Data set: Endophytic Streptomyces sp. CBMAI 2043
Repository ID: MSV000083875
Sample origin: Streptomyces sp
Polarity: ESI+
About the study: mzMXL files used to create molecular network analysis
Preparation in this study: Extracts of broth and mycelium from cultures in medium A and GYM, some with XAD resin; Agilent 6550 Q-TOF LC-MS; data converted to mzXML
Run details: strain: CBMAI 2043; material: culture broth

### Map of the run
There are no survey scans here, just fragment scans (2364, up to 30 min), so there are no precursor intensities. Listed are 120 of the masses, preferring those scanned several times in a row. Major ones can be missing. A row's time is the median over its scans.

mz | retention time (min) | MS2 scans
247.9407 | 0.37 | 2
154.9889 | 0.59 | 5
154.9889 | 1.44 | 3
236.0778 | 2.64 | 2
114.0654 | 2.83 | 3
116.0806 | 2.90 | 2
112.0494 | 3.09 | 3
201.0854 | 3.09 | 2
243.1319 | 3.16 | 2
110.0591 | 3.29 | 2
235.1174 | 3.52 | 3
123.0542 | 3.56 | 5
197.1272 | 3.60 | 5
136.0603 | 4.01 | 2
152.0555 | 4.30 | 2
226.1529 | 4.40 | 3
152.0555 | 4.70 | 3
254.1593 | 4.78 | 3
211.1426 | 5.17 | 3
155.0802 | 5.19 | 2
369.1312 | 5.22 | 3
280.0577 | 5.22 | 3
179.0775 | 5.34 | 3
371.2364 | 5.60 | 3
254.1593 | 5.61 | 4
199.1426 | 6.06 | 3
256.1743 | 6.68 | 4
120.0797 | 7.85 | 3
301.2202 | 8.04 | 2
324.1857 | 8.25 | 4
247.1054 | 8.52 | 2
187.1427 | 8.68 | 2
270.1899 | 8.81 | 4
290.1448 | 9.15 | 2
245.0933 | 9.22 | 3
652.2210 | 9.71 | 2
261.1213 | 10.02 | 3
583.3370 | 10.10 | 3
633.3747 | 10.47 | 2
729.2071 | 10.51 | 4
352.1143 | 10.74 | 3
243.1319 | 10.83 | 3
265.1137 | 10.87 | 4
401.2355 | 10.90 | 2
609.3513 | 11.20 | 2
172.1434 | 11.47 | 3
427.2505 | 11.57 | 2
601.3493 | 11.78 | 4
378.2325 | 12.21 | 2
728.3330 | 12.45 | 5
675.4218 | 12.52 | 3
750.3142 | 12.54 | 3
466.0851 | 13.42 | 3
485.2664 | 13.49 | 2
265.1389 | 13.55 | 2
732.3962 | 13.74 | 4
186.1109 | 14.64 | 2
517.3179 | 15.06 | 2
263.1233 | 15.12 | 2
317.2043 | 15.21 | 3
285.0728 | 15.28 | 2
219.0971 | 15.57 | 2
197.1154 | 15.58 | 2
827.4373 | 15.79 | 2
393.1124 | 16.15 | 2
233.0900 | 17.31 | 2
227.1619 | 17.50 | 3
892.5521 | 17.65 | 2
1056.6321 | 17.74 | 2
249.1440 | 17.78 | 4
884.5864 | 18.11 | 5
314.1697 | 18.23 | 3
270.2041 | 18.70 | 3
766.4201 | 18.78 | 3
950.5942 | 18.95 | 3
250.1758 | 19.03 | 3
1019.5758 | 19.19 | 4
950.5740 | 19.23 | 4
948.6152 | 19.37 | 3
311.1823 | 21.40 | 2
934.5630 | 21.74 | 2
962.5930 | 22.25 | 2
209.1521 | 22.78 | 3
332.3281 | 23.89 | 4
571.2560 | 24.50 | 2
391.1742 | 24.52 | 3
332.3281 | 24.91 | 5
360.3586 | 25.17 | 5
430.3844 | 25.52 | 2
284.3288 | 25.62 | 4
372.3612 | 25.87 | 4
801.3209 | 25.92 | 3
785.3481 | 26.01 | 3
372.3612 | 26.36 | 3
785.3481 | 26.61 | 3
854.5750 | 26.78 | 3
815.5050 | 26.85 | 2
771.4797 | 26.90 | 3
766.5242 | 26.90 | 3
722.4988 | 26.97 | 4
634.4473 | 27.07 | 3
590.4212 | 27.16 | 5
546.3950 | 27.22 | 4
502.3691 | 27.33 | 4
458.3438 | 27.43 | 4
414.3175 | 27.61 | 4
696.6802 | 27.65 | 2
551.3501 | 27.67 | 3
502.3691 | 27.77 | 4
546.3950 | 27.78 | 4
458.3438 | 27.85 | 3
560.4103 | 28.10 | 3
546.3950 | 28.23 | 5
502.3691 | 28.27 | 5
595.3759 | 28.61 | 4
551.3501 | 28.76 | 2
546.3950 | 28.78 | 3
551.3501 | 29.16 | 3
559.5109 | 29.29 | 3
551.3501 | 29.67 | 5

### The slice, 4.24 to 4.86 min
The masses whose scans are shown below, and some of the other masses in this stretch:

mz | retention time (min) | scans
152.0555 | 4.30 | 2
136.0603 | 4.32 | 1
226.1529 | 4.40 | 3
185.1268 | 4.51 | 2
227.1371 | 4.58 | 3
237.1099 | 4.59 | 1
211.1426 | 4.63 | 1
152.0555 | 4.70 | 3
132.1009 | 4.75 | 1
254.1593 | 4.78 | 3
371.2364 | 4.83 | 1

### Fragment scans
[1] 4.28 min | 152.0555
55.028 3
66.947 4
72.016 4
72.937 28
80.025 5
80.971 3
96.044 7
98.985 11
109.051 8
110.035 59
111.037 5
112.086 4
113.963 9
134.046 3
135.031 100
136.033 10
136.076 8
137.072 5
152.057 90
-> Ion formula C5H6N5O+; adduct and structure open. Estimated probability 1.00.
Assigned peaks: 152.057 precursor; 135.031 C5H3N4O+ (NH3 lost); 110.035 C4H4N3O+ (CH2N2 lost); 109.051 C4H5N4+ (HNCO lost); 80.025 C3H2N3+ (C2H4N2O lost)

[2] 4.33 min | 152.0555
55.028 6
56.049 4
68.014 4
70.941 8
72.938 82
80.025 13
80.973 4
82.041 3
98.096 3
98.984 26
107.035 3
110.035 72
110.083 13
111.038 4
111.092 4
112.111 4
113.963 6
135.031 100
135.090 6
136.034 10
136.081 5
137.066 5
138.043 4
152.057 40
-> Ion formula C5H6N5O+; adduct and structure open. Estimated probability 1.00.
Assigned peaks: 152.057 precursor; 135.031 C5H3N4O+ (NH3 lost); 110.035 C4H4N3O+ (CH2N2 lost); 80.025 C3H2N3+ (C2H4N2O lost); 56.049 C3H6N+ (C2N4O lost); 55.028 C2H3N2+ (C3H3N3O lost)

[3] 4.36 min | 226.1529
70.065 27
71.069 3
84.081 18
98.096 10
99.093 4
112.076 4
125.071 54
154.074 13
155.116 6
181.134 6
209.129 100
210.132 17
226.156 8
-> Ion formula C11H20N3O2+; adduct and structure open. Estimated probability 0.99. Likely class: Carboxylic acids and derivatives.
Assigned peaks: 226.156 precursor; 209.129 C11H17N2O2+ (NH3 lost); 181.134 C10H17N2O+ (CH3NO lost); 154.074 C7H10N2O2+•; 125.071 C6H9N2O+ (C5H11NO lost); 112.076 C6H10NO+ (C5H10N2O lost); 99.093 C5H11N2+ (C6H9NO2 lost); 98.096 C6H12N+ (C5H8N2O2 lost); 84.081 C5H10N+ (C6H10N2O2 lost); 70.065 C4H8N+ (C7H12N2O2 lost)

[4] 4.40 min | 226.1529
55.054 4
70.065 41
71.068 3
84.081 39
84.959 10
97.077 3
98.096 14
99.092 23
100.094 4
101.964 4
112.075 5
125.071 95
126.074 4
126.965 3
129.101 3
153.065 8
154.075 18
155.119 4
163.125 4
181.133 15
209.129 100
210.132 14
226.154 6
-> Ion formula C11H20N3O2+; adduct and structure open. Estimated probability 0.99. Likely class: Carboxylic acids and derivatives.
Assigned peaks: 226.154 precursor; 209.129 C11H17N2O2+ (NH3 lost); 181.133 C10H17N2O+ (CH3NO lost); 155.119 C8H15N2O+ (C3H5NO lost); 125.071 C6H9N2O+ (C5H11NO lost); 99.092 C5H11N2+ (C6H9NO2 lost); 98.096 C6H12N+ (C5H8N2O2 lost); 84.081 C5H10N+ (C6H10N2O2 lost); 70.065 C4H8N+ (C7H12N2O2 lost)

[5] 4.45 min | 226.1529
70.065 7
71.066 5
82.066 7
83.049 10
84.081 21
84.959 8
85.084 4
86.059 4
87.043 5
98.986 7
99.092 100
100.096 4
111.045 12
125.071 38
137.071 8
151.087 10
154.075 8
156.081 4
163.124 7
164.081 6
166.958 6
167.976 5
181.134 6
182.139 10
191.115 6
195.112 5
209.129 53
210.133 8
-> Best ion formula, uncertain: C11H20N3O2+. Estimated probability 0.88.
Assigned peaks: 209.129 C11H17N2O2+ (NH3 lost); 195.112 C10H15N2O2+ (CH5N lost); 181.134 C10H17N2O+ (CH3NO lost); 164.081 C8H10N3O+; 151.087 C8H11N2O+ (C3H9NO lost); 137.071 C7H9N2O+ (C4H11NO lost); 125.071 C6H9N2O+ (C5H11NO lost); 111.045 C6H7O2+ (C5H13N3 lost); 99.092 C5H11N2+ (C6H9NO2 lost); 84.081 C5H10N+ (C6H10N2O2 lost); 83.049 C5H7O+ (C6H13N3O lost); 82.066 C5H8N+ (C6H12N2O2 lost); 70.065 C4H8N+ (C7H12N2O2 lost)

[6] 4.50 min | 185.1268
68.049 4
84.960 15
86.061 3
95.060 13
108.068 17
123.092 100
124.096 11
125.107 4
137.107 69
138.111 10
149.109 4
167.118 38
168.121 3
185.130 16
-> Ion formula C9H17N2O2+; adduct and structure open. Estimated probability 1.00.
Assigned peaks: 185.130 precursor; 167.118 C9H15N2O+ (H2O lost); 137.107 C8H13N2+ (CH4O2 lost); 123.092 C7H11N2+ (C2H6O2 lost); 108.068 C6H8N2+•; 95.060 C5H7N2+ (C4H10O2 lost); 68.049 C4H6N+ (C5H11NO2 lost)

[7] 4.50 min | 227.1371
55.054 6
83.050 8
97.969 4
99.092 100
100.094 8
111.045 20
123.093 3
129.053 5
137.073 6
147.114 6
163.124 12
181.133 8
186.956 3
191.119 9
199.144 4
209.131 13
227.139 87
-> Ion formula C11H19N2O3+; adduct and structure open. Estimated probability 0.98.
Assigned peaks: 227.139 precursor; 199.144 C10H19N2O2+ (CO lost); 191.119 C11H15N2O+ (2 H2O lost); 181.133 C10H17N2O+ (CH2O2 lost); 163.124 C10H15N2+ (CH2O2 + H2O lost); 111.045 C6H7O2+ (C5H12N2O lost); 99.092 C5H11N2+ (C6H8O3 lost); 83.050 C5H7O+ (C6H12N2O2 lost); 55.054 C4H7+ (C7H12N2O3 lost)

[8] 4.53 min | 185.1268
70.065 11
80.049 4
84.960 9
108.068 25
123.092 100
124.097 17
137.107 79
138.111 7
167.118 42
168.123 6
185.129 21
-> Ion formula C9H17N2O2+; adduct and structure open. Estimated probability 1.00.
Assigned peaks: 185.129 precursor; 167.118 C9H15N2O+ (H2O lost); 137.107 C8H13N2+ (CH4O2 lost); 123.092 C7H11N2+ (C2H6O2 lost); 108.068 C6H8N2+•; 70.065 C4H8N+ (C5H9NO2 lost)

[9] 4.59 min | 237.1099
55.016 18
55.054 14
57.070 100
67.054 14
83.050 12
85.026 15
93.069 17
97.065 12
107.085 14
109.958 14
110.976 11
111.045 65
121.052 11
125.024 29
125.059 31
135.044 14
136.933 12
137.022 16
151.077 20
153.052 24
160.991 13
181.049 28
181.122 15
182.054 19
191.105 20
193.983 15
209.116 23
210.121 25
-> Ion formula C13H17O4+; adduct and structure open. Estimated probability 0.98.
Assigned peaks: 181.122 C11H17O2+ (C2O2 lost); 135.044 C8H7O2+ (C5H10O2 lost); 125.059 C7H9O2+ (C6H8O2 lost); 125.024 C6H5O3+ (C7H12O lost); 111.045 C6H7O2+ (C7H10O2 lost); 107.085 C8H11+ (C5H6O4 lost); 97.065 C6H9O+ (C7H8O3 lost); 93.069 C7H9+ (C6H8O4 lost); 83.050 C5H7O+ (C8H10O3 lost); 67.054 C5H7+ (C8H10O4 lost); 57.070 C4H9+ (C9H8O4 lost); 55.054 C4H7+ (C9H10O4 lost)

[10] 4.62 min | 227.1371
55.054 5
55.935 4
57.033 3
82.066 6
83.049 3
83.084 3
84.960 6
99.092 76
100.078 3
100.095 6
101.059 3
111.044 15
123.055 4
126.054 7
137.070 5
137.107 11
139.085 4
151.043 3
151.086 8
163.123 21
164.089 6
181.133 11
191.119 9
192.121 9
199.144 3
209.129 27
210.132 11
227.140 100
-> Likely formula C11H18N2O3 ([M+H]+, ion C11H19N2O3+). Estimated probability 0.83.
Assigned peaks: 227.140 precursor; 209.129 C11H17N2O2+ (H2O lost); 181.133 C10H17N2O+ (CH2O2 lost); 163.123 C10H15N2+ (CH2O2 + H2O lost); 151.086 C8H11N2O+ (C3H8O2 lost); 137.107 C8H13N2+ (C3H6O3 lost); 137.070 C7H9N2O+ (C4H10O2 lost); 126.054 C6H8NO2+ (C5H11NO lost); 123.055 C6H7N2O+ (C5H12O2 lost); 111.044 C6H7O2+ (C5H12N2O lost); 101.059 C5H9O2+ (C6H10N2O lost); 99.092 C5H11N2+ (C6H8O3 lost); 82.066 C5H8N+ (C6H11NO3 lost); 55.054 C4H7+ (C7H12N2O3 lost)

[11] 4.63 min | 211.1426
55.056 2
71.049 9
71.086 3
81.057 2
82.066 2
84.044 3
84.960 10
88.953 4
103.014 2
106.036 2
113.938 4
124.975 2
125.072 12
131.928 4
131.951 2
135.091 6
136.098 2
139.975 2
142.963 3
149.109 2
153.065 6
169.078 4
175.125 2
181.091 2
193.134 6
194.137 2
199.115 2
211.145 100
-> Ion formula C11H19N2O2+; adduct and structure open.

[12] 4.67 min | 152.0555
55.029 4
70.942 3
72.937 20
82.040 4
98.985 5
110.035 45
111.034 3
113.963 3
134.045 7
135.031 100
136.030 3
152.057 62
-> Ion formula C5H6N5O+; adduct and structure open. Estimated probability 1.00.
Assigned peaks: 152.057 precursor; 135.031 C5H3N4O+ (NH3 lost); 110.035 C4H4N3O+ (CH2N2 lost); 82.040 C3H4N3+ (C2H2N2O lost)

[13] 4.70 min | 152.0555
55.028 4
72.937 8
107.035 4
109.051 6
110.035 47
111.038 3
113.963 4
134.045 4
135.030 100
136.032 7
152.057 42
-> [M+H]+ of guanine (C5H5N5O); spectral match. N=c1nc(O)c2nc[nH]c2[nH]1.
Assigned peaks: 152.057 precursor; 135.030 C5H3N4O+ (NH3 lost); 110.035 C4H4N3O+ (CH2N2 lost); 109.051 C4H5N4+ (HNCO lost); 107.035 C4H3N4+ (CH3NO lost); 55.028 C2H3N2+ (C3H3N3O lost)

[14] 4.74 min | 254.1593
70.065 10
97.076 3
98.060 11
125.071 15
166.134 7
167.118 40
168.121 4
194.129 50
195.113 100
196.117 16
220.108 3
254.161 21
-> Ion formula C11H20N5O2+; adduct and structure open. Estimated probability 1.00. Likely class: Carboxylic acids and derivatives.
Assigned peaks: 254.161 precursor; 195.113 C10H15N2O2+ (CH5N3 lost); 194.129 C10H16N3O+ (CH4N2O lost); 167.118 C9H15N2O+ (C2H5N3O lost); 166.134 C9H16N3+ (C2H4N2O2 lost); 125.071 C6H9N2O+ (C5H11N3O lost); 98.060 C5H8NO+ (C6H12N4O lost); 70.065 C4H8N+ (C7H12N4O2 lost)

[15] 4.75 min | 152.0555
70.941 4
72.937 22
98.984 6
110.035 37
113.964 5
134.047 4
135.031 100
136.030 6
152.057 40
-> Ion formula C5H6N5O+; adduct and structure open. A better scan would help confirm this. Estimated probability 0.98.
Assigned peaks: 152.057 precursor; 135.031 C5H3N4O+ (NH3 lost); 110.035 C4H4N3O+ (CH2N2 lost)

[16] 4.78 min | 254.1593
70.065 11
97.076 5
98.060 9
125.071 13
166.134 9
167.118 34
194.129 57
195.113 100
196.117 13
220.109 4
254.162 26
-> Ion formula C11H20N5O2+; adduct and structure open. Estimated probability 1.00. Likely class: Carboxylic acids and derivatives.
Assigned peaks: 254.162 precursor; 195.113 C10H15N2O2+ (CH5N3 lost); 194.129 C10H16N3O+ (CH4N2O lost); 167.118 C9H15N2O+ (C2H5N3O lost); 166.134 C9H16N3+ (C2H4N2O2 lost); 125.071 C6H9N2O+ (C5H11N3O lost); 98.060 C5H8NO+ (C6H12N4O lost); 97.076 C5H9N2+ (C6H11N3O2 lost); 70.065 C4H8N+ (C7H12N4O2 lost)

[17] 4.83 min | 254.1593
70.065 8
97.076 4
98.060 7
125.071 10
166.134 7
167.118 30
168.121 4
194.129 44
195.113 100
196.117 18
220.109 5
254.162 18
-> Likely formula C11H19N5O2 ([M+H]+, ion C11H20N5O2+). Estimated probability 0.96. Likely class: Carboxylic acids and derivatives.
Assigned peaks: 254.162 precursor; 195.113 C10H15N2O2+ (CH5N3 lost); 194.129 C10H16N3O+ (CH4N2O lost); 167.118 C9H15N2O+ (C2H5N3O lost); 166.134 C9H16N3+ (C2H4N2O2 lost); 125.071 C6H9N2O+ (C5H11N3O lost); 98.060 C5H8NO+ (C6H12N4O lost); 70.065 C4H8N+ (C7H12N4O2 lost)
Chance of each structure for C11H19N5O2 [M+H]+: Verpacamide A, NC(N)=NCCCC1NC(=O)C2CCCN2C1=O, p=0.35; none of these, p=0.65

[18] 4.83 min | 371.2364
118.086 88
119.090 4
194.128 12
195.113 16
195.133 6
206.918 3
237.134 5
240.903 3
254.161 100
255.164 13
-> By mass alone: 118.086 C5H12NO2+. No confident formula. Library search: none.

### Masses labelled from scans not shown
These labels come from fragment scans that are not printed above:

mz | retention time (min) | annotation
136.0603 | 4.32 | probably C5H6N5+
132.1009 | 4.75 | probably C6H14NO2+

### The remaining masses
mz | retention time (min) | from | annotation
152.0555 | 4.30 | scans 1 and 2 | C5H6N5O+
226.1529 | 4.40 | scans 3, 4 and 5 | C11H20N3O2+
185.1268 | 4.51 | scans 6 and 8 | C9H17N2O2+
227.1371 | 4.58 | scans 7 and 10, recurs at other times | probably C11H18N2O3 [M+H]+ (perhaps background, or a peak's tail)
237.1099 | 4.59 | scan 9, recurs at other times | C13H17O4+ (perhaps background, or a peak's tail)
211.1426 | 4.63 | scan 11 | probably C11H19N2O2+
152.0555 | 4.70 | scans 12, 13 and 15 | putatively guanine, C5H5N5O [M+H]+
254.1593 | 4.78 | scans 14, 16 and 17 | probably C11H19N5O2 [M+H]+
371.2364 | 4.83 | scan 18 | unassigned